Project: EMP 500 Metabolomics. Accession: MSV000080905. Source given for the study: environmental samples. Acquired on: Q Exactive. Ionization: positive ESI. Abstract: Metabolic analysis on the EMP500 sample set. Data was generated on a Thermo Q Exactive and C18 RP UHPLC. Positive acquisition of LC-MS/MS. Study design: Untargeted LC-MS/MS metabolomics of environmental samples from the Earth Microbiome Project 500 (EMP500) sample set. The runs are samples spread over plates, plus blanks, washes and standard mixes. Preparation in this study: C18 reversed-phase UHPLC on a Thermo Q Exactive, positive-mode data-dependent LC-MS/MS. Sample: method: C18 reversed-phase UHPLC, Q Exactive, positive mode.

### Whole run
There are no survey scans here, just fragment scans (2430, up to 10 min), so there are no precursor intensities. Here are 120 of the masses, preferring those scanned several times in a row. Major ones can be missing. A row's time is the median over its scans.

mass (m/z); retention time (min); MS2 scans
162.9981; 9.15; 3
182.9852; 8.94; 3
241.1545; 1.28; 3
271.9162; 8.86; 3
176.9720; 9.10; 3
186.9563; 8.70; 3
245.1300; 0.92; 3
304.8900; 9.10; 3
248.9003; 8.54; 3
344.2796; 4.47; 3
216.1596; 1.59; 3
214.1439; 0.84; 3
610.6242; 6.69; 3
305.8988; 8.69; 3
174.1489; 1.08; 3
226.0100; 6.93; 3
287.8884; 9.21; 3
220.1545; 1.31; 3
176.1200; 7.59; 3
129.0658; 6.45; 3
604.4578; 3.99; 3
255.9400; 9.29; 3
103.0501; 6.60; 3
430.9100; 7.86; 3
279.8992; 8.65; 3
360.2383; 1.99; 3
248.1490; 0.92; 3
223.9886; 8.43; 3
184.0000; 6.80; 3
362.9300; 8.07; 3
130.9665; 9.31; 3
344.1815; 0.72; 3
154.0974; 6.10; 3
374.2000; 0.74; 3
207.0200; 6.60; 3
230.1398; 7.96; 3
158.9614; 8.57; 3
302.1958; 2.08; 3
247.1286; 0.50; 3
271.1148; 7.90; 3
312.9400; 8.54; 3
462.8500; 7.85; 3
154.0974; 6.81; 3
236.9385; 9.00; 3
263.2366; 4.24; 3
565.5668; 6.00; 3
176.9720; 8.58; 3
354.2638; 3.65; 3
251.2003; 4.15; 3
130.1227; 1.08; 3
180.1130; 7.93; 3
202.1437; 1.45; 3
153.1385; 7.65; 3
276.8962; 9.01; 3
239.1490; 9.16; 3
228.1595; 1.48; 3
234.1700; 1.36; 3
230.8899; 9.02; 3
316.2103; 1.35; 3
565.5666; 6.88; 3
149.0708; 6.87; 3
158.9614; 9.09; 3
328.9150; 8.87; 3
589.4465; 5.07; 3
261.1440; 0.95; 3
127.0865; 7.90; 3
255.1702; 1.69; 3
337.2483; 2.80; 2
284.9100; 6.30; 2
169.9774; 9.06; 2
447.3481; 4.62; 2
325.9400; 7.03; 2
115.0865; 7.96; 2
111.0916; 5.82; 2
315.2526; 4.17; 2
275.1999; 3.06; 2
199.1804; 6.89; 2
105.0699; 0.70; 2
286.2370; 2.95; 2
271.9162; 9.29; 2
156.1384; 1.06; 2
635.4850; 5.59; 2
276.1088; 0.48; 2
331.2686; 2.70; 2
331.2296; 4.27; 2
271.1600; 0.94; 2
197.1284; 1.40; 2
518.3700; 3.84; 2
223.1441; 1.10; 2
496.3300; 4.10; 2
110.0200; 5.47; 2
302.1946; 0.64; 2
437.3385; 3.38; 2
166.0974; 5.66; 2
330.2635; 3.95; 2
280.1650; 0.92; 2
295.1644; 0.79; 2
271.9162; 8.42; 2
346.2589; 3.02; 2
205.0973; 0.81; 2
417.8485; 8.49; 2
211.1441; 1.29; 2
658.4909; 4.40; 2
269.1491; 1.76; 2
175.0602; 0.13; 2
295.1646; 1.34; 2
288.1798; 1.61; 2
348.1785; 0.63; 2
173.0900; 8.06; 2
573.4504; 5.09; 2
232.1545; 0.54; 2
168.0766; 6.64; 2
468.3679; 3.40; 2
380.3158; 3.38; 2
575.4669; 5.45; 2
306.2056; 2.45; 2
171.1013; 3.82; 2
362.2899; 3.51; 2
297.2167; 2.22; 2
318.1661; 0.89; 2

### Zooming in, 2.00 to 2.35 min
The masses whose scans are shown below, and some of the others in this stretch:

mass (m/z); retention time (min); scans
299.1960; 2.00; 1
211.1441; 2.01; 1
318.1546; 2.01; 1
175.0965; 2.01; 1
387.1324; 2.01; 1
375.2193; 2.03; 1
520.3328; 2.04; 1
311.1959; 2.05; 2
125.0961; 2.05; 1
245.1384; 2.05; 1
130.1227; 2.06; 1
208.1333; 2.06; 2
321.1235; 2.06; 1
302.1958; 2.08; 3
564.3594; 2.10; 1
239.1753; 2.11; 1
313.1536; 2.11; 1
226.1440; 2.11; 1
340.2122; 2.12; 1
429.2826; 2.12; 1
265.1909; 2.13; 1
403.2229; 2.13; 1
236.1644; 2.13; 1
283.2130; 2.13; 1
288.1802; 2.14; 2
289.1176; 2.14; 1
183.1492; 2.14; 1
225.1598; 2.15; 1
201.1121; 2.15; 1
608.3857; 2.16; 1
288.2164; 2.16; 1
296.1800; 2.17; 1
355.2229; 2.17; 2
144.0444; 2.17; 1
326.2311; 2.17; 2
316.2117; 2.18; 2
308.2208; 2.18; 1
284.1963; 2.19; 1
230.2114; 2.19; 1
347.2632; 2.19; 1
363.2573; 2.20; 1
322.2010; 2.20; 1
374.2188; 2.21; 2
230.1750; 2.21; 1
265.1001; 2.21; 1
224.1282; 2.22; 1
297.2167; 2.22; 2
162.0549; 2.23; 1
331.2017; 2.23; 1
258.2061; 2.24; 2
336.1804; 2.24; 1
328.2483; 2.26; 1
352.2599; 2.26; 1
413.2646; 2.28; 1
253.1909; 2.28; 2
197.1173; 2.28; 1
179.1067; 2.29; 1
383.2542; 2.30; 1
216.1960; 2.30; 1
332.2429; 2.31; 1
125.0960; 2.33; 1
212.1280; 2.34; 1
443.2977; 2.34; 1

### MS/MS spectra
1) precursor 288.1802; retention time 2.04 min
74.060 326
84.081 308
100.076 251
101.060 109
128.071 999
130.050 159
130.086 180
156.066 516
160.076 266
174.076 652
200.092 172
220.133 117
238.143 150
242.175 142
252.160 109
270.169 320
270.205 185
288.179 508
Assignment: Likely formula C14H25NO5 ([M+H]+, ion C14H26NO5+).
Annotated peaks: 74.060 = C3H8NO+ | 84.081 = C5H10N+ | 100.076 = C5H10NO+ (C9H16O4 lost) | 101.060 = C5H9O2+ (C9H17NO3 lost) | 128.071 = C6H10NO2+ (C8H16O3 lost) | 130.050 = C5H8NO3+ (C9H18O2 lost) | 130.086 = C6H12NO2+ (C8H14O3 lost) | 156.066 = C7H10NO3+ (C7H16O2 lost) | 174.076 = C7H12NO4+ (C7H14O lost) | 200.092 = C9H14NO4+ (C5H12O lost) | 220.133 = C13H18NO2+ | 238.143 = C13H20NO3+ | 242.175 = C13H24NO3+ (CH2O2 lost) | 252.160 = C14H22NO3+ (2 H2O lost) | 270.169 = C14H24NO4+ (H2O lost) | 288.179 = C14H26NO5+ precursor

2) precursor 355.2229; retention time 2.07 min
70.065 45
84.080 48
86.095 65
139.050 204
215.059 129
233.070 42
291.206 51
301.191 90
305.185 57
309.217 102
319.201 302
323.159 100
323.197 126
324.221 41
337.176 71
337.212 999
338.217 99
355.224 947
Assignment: Composition C18H31N2O5+; not identified further.
Annotated peaks: 70.065 = C4H8N+ | 84.080 = C5H10N+ | 86.095 = C5H12N+ | 139.050 = C6H7N2O2+ | 291.206 = C17H27N2O2+ (CH2O2 + H2O lost) | 301.191 = C18H25N2O2+ (3 H2O lost) | 305.185 = C17H25N2O3+ | 309.217 = C17H29N2O3+ (CH2O2 lost) | 319.201 = C18H27N2O3+ (2 H2O lost) | 323.197 = C17H27N2O4+ (CH4O lost) | 337.212 = C18H29N2O4+ (H2O lost) | 355.224 = C18H31N2O5+ precursor

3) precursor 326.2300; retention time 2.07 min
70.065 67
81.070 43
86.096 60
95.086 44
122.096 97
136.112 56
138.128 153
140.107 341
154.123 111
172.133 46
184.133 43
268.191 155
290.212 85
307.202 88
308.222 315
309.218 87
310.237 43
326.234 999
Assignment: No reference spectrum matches. No formula scored well. Low-mass fragments fit 122.096 C8H12N+, 95.086 C7H11+, 86.096 C5H12N+, 81.070 C6H9+, 70.065 C4H8N+. Possible markers: 86.096 (leucine or isoleucine immonium), 70.065 (proline immonium).

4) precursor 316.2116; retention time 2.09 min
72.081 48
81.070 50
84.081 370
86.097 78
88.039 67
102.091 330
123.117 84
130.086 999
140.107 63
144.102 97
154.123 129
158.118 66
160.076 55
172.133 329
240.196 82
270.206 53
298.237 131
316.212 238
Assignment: Likely formula C16H29NO5 ([M+H]+, ion C16H30NO5+).
Annotated peaks: 72.081 = C4H10N+ | 81.070 = C6H9+ | 84.081 = C5H10N+ | 86.097 = C5H12N+ | 88.039 = C3H6NO2+ | 102.091 = C5H12NO+ | 123.117 = C9H15+ (C7H15NO5 lost) | 130.086 = C6H12NO2+ (C10H18O3 lost) | 140.107 = C8H14NO+ (C8H16O4 lost) | 144.102 = C7H14NO2+ (C9H16O3 lost) | 154.123 = C9H16NO+ (C7H14O4 lost) | 158.118 = C8H16NO2+ (C8H14O3 lost) | 160.076 = C10H10NO+ | 172.133 = C9H18NO2+ (C7H12O3 lost) | 240.196 = C14H26NO2+ (C2H4O3 lost) | 270.206 = C15H28NO3+ (CH2O2 lost) | 316.212 = C16H30NO5+ precursor

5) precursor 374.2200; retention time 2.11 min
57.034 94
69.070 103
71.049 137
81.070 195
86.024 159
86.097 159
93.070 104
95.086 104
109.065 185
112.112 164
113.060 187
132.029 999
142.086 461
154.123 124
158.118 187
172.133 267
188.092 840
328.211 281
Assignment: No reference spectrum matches. No formula scored well. Low-mass fragments fit 112.112 C7H14N+, 95.086 C7H11+, 93.070 C7H9+, 86.097 C5H12N+, 86.024 C3H4NO2+, 81.070 C6H9+, 71.049 C4H7O+, 69.070 C5H9+, 57.034 C3H5O+. Possible markers: 86.097 (leucine or isoleucine immonium).

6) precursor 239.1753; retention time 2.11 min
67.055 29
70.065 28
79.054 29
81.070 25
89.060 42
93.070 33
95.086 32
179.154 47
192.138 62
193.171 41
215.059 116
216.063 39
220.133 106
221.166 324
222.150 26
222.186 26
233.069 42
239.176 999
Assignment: Tentative composition C13H23N2O2+.
Annotated peaks: 67.055 = C5H7+ (C8H16N2O2 lost) | 70.065 = C4H8N+ (C9H15NO2 lost) | 79.054 = C6H7+ (C7H16N2O2 lost) | 81.070 = C6H9+ (C7H14N2O2 lost) | 93.070 = C7H9+ (C6H14N2O2 lost) | 95.086 = C7H11+ (C6H12N2O2 lost) | 179.154 = C11H19N2+ (C2H4O2 lost) | 192.138 = C12H18NO+ (CH5NO lost) | 193.171 = C12H21N2+ (CH2O2 lost) | 221.166 = C13H21N2O+ (H2O lost) | 222.150 = C13H20NO2+ (NH3 lost) | 239.176 = C13H23N2O2+ precursor

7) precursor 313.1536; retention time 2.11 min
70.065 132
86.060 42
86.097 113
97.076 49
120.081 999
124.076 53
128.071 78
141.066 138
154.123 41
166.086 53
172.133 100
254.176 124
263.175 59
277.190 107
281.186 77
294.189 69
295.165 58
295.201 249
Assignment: [M+H]+ of C18H20N2O3; a weak lead is Phe-Phe, NC(Cc1ccccc1)C(=O)NC(Cc1ccccc1)C(=O)O or something close to it. Likely class: Carboxylic acids and derivatives.
Annotated peaks: 70.065 = C4H8N+ | 86.060 = C4H8NO+ | 86.097 = C5H12N+ | 97.076 = C5H9N2+ | 120.081 = C8H10N+ (C10H11NO3 lost) | 124.076 = C7H10NO+ (C11H11NO2 lost) | 128.071 = C6H10NO2+ (C12H11NO lost) | 141.066 = C6H9N2O2+ (C12H12O lost) | 154.123 = C9H16NO+ (C9H5NO2 lost) | 166.086 = C9H12NO2+ (C9H9NO lost)

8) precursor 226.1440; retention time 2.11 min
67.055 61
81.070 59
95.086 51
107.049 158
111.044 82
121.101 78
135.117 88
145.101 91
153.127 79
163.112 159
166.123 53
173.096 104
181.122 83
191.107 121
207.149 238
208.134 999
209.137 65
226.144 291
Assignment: Composition C12H20NO3+; not identified further.
Annotated peaks: 67.055 = C5H7+ (C7H13NO3 lost) | 81.070 = C6H9+ (C6H11NO3 lost) | 95.086 = C7H11+ (C5H9NO3 lost) | 107.049 = C7H7O+ (C5H13NO2 lost) | 111.044 = C6H7O2+ (C6H13NO lost) | 135.117 = C10H15+ (C2H5NO3 lost) | 145.101 = C11H13+ | 153.127 = C10H17O+ (C2H3NO2 lost) | 163.112 = C11H15O+ (CH5NO2 lost) | 166.123 = C10H16NO+ (C2H4O2 lost) | 173.096 = C12H13O+ (2 H2O + NH3 lost) | 181.122 = C11H17O2+ (CH3NO lost) | 191.107 = C12H15O2+ (H2O + NH3 lost) | 208.134 = C12H18NO2+ (H2O lost) | 226.144 = C12H20NO3+ precursor

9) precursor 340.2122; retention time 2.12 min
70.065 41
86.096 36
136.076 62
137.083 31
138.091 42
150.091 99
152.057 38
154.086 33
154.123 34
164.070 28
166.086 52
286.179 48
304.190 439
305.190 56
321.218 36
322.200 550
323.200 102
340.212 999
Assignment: Composition C18H30NO5+; not identified further.
Annotated peaks: 70.065 = C4H8N+ | 86.096 = C5H12N+ | 136.076 = C8H10NO+ | 138.091 = C8H12NO+ | 150.091 = C9H12NO+ (C9H18O4 lost) | 154.086 = C8H12NO2+ (C10H18O3 lost) | 154.123 = C9H16NO+ (C9H14O4 lost) | 164.070 = C9H10NO2+ (C9H20O3 lost) | 166.086 = C9H12NO2+ (C9H18O3 lost) | 286.179 = C18H24NO2+ (3 H2O lost) | 304.190 = C18H26NO3+ (2 H2O lost) | 322.200 = C18H28NO4+ (H2O lost) | 340.212 = C18H30NO5+ precursor

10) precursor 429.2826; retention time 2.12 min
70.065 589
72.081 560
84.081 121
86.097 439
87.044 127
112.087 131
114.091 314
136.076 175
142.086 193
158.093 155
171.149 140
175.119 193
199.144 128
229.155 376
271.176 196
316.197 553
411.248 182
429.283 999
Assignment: Likely formula C19H36N6O5 ([M+H]+, ion C19H37N6O5+). This scan alone may not settle the call.
Annotated peaks: 70.065 = C4H8N+ | 72.081 = C4H10N+ | 84.081 = C5H10N+ | 86.097 = C5H12N+ | 87.044 = C4H7O2+ | 112.087 = C5H10N3+ | 114.091 = C6H12NO+ | 136.076 = C8H10NO+ | 142.086 = C7H12NO2+ | 158.093 = C6H12N3O2+ | 171.149 = C9H19N2O+ | 175.119 = C6H15N4O2+ | 199.144 = C10H19N2O2+ | 229.155 = C11H21N2O3+ | 271.176 = C12H23N4O3+ (C7H14N2O2 lost) | 316.197 = C13H26N5O4+ (C6H11NO lost) | 411.248 = C19H33N5O5+• | 429.283 = C19H37N6O5+ precursor

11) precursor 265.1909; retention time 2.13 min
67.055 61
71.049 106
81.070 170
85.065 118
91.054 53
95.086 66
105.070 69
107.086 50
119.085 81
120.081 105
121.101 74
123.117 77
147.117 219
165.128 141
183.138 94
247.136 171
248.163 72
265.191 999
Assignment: Tentative composition C15H25N2O2+.
Annotated peaks: 67.055 = C5H7+ (C10H18N2O2 lost) | 71.049 = C4H7O+ (C11H18N2O lost) | 81.070 = C6H9+ (C9H16N2O2 lost) | 85.065 = C5H9O+ (C10H16N2O lost) | 91.054 = C7H7+ (C8H18N2O2 lost) | 95.086 = C7H11+ (C8H14N2O2 lost) | 105.070 = C8H9+ (C7H16N2O2 lost) | 107.086 = C8H11+ (C7H14N2O2 lost) | 119.085 = C9H11+ (C6H14N2O2 lost) | 120.081 = C8H10N+ (C7H15NO2 lost) | 123.117 = C9H15+ (C6H10N2O2 lost) | 147.117 = C11H15+ (C4H10N2O2 lost) | 165.128 = C11H17O+ (C4H8N2O lost) | 183.138 = C11H19O2+ (C4H6N2 lost) | 248.163 = C15H22NO2+ (NH3 lost) | 265.191 = C15H25N2O2+ precursor

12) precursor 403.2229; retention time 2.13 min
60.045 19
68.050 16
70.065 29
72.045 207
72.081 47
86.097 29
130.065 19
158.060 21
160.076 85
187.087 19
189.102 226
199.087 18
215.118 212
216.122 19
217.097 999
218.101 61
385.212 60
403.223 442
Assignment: Tentative composition C22H31N2O5+.
Annotated peaks: 72.045 = C3H6NO+ | 72.081 = C4H10N+ | 160.076 = C10H10NO+ | 189.102 = C11H13N2O+ | 215.118 = C13H15N2O+ (C9H16O4 lost) | 217.097 = C12H13N2O2+ (C10H18O3 lost) | 385.212 = C22H29N2O4+ (H2O lost) | 403.223 = C22H31N2O5+ precursor

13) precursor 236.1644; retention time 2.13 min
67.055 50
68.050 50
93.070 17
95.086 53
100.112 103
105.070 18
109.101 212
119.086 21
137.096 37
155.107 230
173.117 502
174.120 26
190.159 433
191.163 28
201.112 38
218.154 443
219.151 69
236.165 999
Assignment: Likely formula C14H21NO2 ([M+H]+, ion C14H22NO2+). This scan alone may not settle the call.
Annotated peaks: 67.055 = C5H7+ (C9H15NO2 lost) | 68.050 = C4H6N+ (C10H16O2 lost) | 95.086 = C7H11+ (C7H11NO2 lost) | 100.112 = C6H14N+ (C8H8O2 lost) | 109.101 = C8H13+ (C6H9NO2 lost) | 119.086 = C9H11+ (C5H11NO2 lost) | 137.096 = C9H13O+ (C5H9NO lost) | 155.107 = C9H15O2+ (C5H7N lost) | 190.159 = C13H20N+ (CH2O2 lost) | 218.154 = C14H20NO+ (H2O lost) | 236.165 = C14H22NO2+ precursor
Candidates for C14H21NO2 [M+H]+, with the chance of each: 0.09 3-(3-methylbutylamino)-2-phenylpropanoic acid, CC(C)CCNCC(C(=O)O)c1ccccc1 | 0.03 3-(2-methylbutylamino)-2-phenylpropanoic acid, CCC(C)CNCC(C(=O)O)c1ccccc1 | 0.88 other

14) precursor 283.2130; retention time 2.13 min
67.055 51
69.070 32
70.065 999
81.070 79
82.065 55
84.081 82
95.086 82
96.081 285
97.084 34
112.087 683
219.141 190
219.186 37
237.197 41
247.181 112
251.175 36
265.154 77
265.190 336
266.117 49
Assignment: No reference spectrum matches. No formula scored well. Low-mass fragments fit 96.081 C6H10N+, 95.086 C7H11+, 84.081 C5H10N+, 82.065 C5H8N+, 81.070 C6H9+, 70.065 C4H8N+, 67.055 C5H7+. Possible markers: 70.065 (proline immonium).

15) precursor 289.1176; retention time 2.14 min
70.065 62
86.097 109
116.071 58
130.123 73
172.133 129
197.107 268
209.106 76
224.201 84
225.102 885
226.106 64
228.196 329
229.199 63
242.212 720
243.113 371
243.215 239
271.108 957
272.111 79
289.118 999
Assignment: Likely formula C15H16N2O4 ([M+H]+, ion C15H17N2O4+).
Annotated peaks: 70.065 = C4H8N+ | 86.097 = C5H12N+ | 116.071 = C5H10NO2+ (C10H7NO2 lost) | 197.107 = C13H13N2+ (C2H4O4 lost) | 225.102 = C14H13N2O+ (CH2O2 + H2O lost) | 243.113 = C14H15N2O2+ (CH2O2 lost) | 271.108 = C15H15N2O3+ (H2O lost) | 289.118 = C15H17N2O4+ precursor
Candidates for C15H16N2O4 [M+H]+, with the chance of each: 0.25 Apaziquone, Cn1c(C=CCO)c(CO)c2c1C(=O)C=C(N1CC1)C2=O | 0.75 other

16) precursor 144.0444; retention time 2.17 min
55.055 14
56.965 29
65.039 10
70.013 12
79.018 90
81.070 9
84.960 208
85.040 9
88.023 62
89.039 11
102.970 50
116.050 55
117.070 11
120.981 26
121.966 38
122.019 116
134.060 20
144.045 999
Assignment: Tentative composition C9H6NO+.

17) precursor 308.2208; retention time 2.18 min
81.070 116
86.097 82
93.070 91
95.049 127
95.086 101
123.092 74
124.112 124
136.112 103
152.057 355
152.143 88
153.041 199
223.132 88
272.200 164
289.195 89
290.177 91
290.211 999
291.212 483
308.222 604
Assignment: Tentative composition C18H30NO3+.
Annotated peaks: 81.070 = C6H9+ | 86.097 = C5H12N+ | 93.070 = C7H9+ | 95.049 = C6H7O+ | 95.086 = C7H11+ | 124.112 = C8H14N+ (C10H16O3 lost) | 136.112 = C9H14N+ (C9H16O3 lost) | 152.143 = C10H18N+ (C8H12O3 lost) | 223.132 = C13H19O3+ (C5H11N lost) | 272.200 = C18H26NO+ (2 H2O lost) | 290.211 = C18H28NO2+ (H2O lost) | 308.222 = C18H30NO3+ precursor
Candidates for C18H29NO3 [M+H]+, with the chance of each: 0.10 O=C(O)CC1(CN2CC3(CCCCC3)CC2=O)CCCCC1 | 0.90 other

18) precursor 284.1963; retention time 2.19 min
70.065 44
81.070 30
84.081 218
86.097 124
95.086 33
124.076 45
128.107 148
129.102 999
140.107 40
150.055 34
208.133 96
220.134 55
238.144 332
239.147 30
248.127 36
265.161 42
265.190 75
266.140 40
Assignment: Tentative composition C14H26N3O3+.
Annotated peaks: 70.065 = C4H8N+ | 84.081 = C5H10N+ | 86.097 = C5H12N+ (C9H14N2O3 lost) | 124.076 = C7H10NO+ (C7H16N2O2 lost) | 128.107 = C7H14NO+ (C7H12N2O2 lost) | 129.102 = C6H13N2O+ (C8H13NO2 lost) | 208.133 = C12H18NO2+ (C2H8N2O lost) | 220.134 = C13H18NO2+ | 238.144 = C13H20NO3+ (CH6N2 lost)

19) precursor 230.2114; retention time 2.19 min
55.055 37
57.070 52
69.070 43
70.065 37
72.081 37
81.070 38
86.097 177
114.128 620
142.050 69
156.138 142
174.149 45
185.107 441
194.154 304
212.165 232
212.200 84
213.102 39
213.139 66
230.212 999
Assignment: Likely formula C13H27NO2 ([M+H]+, ion C13H28NO2+).

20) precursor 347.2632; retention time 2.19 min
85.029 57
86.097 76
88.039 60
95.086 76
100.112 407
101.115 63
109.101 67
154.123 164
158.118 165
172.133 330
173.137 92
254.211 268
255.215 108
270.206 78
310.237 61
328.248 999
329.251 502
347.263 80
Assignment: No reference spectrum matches. No formula scored well. Low-mass fragments fit 109.101 C8H13+, 100.112 C6H14N+, 95.086 C7H11+, 88.039 C3H6NO2+, 86.097 C5H12N+, 85.029 C4H5O2+.

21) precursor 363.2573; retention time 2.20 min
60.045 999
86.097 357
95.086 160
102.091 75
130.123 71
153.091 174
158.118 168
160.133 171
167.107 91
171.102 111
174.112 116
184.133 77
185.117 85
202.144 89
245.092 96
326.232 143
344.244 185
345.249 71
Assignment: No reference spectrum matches. No formula scored well. Low-mass fragments fit 158.118 C8H16NO2+, 130.123 C7H16NO+, 95.086 C7H11+, 86.097 C5H12N+, 60.045 C2H6NO+. Possible markers: 86.097 (leucine or isoleucine immonium).

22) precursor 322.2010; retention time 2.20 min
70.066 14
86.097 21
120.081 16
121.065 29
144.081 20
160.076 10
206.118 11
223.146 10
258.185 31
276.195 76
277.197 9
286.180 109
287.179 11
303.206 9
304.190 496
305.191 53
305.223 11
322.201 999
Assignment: Composition C18H28NO4+; not identified further.
Annotated peaks: 86.097 = C5H12N+ | 121.065 = C8H9O+ | 258.185 = C17H24NO+ (CH2O2 + H2O lost) | 276.195 = C17H26NO2+ (CH2O2 lost) | 286.180 = C18H24NO2+ (2 H2O lost) | 304.190 = C18H26NO3+ (H2O lost) | 322.201 = C18H28NO4+ precursor

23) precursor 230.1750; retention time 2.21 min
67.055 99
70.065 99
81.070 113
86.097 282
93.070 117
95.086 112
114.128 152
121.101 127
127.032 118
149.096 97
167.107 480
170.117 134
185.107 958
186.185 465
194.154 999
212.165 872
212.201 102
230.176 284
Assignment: Composition C12H24NO3+; not identified further.
Annotated peaks: 67.055 = C5H7+ (C7H17NO3 lost) | 70.065 = C4H8N+ (C8H16O3 lost) | 81.070 = C6H9+ (C6H15NO3 lost) | 86.097 = C5H12N+ (C7H12O3 lost) | 93.070 = C7H9+ | 95.086 = C7H11+ (C5H13NO3 lost) | 114.128 = C7H16N+ (C5H8O3 lost) | 149.096 = C10H13O+ | 167.107 = C10H15O2+ | 170.117 = C9H16NO2+ (C3H8O lost) | 186.185 = C11H24NO+ (CO2 lost) | 194.154 = C12H20NO+ (2 H2O lost) | 212.165 = C12H22NO2+ (H2O lost) | 230.176 = C12H24NO3+ precursor

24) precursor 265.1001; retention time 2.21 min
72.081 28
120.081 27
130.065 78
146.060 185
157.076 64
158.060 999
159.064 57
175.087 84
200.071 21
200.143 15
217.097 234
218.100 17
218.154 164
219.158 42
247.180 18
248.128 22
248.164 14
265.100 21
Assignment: Likely formula C13H16N2O2S ([M+H]+, ion C13H17N2O2S+).
Annotated peaks: 130.065 = C9H8N+ (C4H9NO2S lost) | 146.060 = C9H8NO+ (C4H9NOS lost) | 157.076 = C10H9N2+ (C3H8O2S lost) | 158.060 = C10H8NO+ (C3H9NOS lost) | 175.087 = C10H11N2O+ (C3H6OS lost) | 217.097 = C12H13N2O2+ (CH4S lost) | 265.100 = C13H17N2O2S+ precursor

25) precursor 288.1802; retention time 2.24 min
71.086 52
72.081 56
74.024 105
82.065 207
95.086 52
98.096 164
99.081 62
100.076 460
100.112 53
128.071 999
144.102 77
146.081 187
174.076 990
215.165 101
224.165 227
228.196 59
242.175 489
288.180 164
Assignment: Composition C14H26NO5+; not identified further. Likely class: Carboxylic acids and derivatives.
Annotated peaks: 71.086 = C5H11+ | 72.081 = C4H10N+ | 74.024 = C2H4NO2+ | 82.065 = C5H8N+ | 95.086 = C7H11+ (C7H15NO5 lost) | 98.096 = C6H12N+ (C8H14O5 lost) | 99.081 = C6H11O+ (C8H15NO4 lost) | 100.076 = C5H10NO+ (C9H16O4 lost) | 100.112 = C6H14N+ (C8H12O5 lost) | 128.071 = C6H10NO2+ (C8H16O3 lost) | 144.102 = C7H14NO2+ (C7H12O3 lost) | 146.081 = C6H12NO3+ (C8H14O2 lost) | 174.076 = C7H12NO4+ (C7H14O lost) | 215.165 = C12H23O3+ (C2H3NO2 lost) | 224.165 = C13H22NO2+ (CH2O2 + H2O lost) | 242.175 = C13H24NO3+ (CH2O2 lost) | 288.180 = C14H26NO5+ precursor

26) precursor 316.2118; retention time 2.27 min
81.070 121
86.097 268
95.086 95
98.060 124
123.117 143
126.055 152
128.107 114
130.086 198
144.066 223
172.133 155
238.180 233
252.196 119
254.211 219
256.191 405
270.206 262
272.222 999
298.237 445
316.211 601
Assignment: Likely formula C16H29NO5 ([M+H]+, ion C16H30NO5+).
Annotated peaks: 81.070 = C6H9+ | 86.097 = C5H12N+ | 95.086 = C7H11+ | 98.060 = C5H8NO+ | 123.117 = C9H15+ (C7H15NO5 lost) | 126.055 = C6H8NO2+ (C10H22O3 lost) | 128.107 = C7H14NO+ (C9H16O4 lost) | 130.086 = C6H12NO2+ (C10H18O3 lost) | 144.066 = C6H10NO3+ (C10H20O2 lost) | 172.133 = C9H18NO2+ (C7H12O3 lost) | 238.180 = C14H24NO2+ (C2H6O3 lost) | 252.196 = C15H26NO2+ (CH2O2 + H2O lost) | 254.211 = C15H28NO2+ (CH2O3 lost) | 256.191 = C14H26NO3+ (C2H4O2 lost) | 270.206 = C15H28NO3+ (CH2O2 lost) | 272.222 = C15H30NO3+ (CO2 lost) | 316.211 = C16H30NO5+ precursor

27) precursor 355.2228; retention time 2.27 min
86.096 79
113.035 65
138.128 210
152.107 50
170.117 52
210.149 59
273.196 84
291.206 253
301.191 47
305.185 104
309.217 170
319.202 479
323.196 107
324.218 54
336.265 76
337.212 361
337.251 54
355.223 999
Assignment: Likely formula C18H30N2O5 ([M+H]+, ion C18H31N2O5+).
Annotated peaks: 86.096 = C5H12N+ | 113.035 = C4H5N2O2+ | 138.128 = C9H16N+ | 152.107 = C9H14NO+ | 170.117 = C9H16NO2+ (C9H15NO3 lost) | 210.149 = C12H20NO2+ (C6H11NO3 lost) | 273.196 = C17H25N2O+ | 291.206 = C17H27N2O2+ (CH2O2 + H2O lost) | 301.191 = C18H25N2O2+ (3 H2O lost) | 305.185 = C17H25N2O3+ | 309.217 = C17H29N2O3+ (CH2O2 lost) | 319.202 = C18H27N2O3+ (2 H2O lost) | 323.196 = C17H27N2O4+ (CH4O lost) | 337.212 = C18H29N2O4+ (H2O lost) | 355.223 = C18H31N2O5+ precursor

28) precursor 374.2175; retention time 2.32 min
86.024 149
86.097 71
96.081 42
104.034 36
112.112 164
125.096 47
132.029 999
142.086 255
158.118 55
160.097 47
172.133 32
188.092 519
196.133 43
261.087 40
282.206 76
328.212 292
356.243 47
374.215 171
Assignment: Likely formula C18H31NO7 ([M+H]+, ion C18H32NO7+).
Annotated peaks: 86.024 = C3H4NO2+ | 86.097 = C5H12N+ | 96.081 = C6H10N+ | 112.112 = C7H14N+ | 125.096 = C8H13O+ | 132.029 = C4H6NO4+ | 142.086 = C7H12NO2+ | 158.118 = C8H16NO2+ | 160.097 = C7H14NO3+ | 188.092 = C8H14NO4+ (C10H18O3 lost) | 196.133 = C11H18NO2+ (C7H14O5 lost) | 282.206 = C16H28NO3+ (C2H4O4 lost) | 328.212 = C17H30NO5+ (CH2O2 lost) | 374.215 = C18H32NO7+ precursor

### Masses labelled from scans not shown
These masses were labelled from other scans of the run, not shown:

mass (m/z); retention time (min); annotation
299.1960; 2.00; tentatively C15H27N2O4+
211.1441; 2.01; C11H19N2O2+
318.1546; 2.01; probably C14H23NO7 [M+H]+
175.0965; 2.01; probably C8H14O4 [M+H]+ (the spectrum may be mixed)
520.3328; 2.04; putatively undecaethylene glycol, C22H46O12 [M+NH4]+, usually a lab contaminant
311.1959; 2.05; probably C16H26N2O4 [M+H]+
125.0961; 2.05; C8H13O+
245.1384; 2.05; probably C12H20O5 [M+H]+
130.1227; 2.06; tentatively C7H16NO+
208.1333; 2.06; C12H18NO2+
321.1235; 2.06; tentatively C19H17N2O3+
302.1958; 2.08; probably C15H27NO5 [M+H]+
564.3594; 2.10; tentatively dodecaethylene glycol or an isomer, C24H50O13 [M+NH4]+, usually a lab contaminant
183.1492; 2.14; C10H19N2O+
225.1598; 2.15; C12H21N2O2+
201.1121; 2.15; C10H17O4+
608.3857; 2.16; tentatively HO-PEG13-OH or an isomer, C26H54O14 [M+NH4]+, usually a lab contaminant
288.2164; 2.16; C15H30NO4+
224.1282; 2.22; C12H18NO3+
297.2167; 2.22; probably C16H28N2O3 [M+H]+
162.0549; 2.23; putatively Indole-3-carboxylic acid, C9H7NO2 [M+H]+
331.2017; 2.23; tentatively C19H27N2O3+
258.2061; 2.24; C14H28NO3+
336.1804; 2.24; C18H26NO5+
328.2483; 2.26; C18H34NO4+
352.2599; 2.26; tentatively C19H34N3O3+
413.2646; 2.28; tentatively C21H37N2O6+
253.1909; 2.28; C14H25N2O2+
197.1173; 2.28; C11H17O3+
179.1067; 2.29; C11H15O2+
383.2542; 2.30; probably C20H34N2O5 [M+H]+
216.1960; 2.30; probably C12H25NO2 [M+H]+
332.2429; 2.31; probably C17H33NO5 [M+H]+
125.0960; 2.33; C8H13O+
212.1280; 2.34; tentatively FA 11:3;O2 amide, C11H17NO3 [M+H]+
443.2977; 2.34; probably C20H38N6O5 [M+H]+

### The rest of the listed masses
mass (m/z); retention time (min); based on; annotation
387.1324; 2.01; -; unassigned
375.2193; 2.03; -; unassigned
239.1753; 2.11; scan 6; tentatively C13H23N2O2+
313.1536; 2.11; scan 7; tentatively Phe-Phe or an isomer, C18H20N2O3 [M+H]+
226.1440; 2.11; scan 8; C12H20NO3+
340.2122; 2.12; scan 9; C18H30NO5+
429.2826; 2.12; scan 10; probably C19H36N6O5 [M+H]+
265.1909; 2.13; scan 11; tentatively C15H25N2O2+
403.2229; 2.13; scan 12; tentatively C22H31N2O5+
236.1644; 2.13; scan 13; probably C14H21NO2 [M+H]+
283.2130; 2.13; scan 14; unassigned
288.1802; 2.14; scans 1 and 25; probably C14H25NO5 [M+H]+
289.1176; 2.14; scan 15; probably C15H16N2O4 [M+H]+
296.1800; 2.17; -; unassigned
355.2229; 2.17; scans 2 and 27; probably C18H30N2O5 [M+H]+
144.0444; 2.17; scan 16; tentatively C9H6NO+
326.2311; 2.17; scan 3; unassigned
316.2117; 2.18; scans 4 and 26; probably C16H29NO5 [M+H]+
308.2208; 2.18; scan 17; tentatively C18H30NO3+
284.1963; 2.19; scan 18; tentatively C14H26N3O3+
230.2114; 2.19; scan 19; probably C13H27NO2 [M+H]+
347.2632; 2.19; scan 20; unassigned
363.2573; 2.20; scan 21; unassigned
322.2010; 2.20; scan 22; C18H28NO4+
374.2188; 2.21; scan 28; probably C18H31NO7 [M+H]+
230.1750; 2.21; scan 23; C12H24NO3+
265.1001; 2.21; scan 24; probably C13H16N2O2S [M+H]+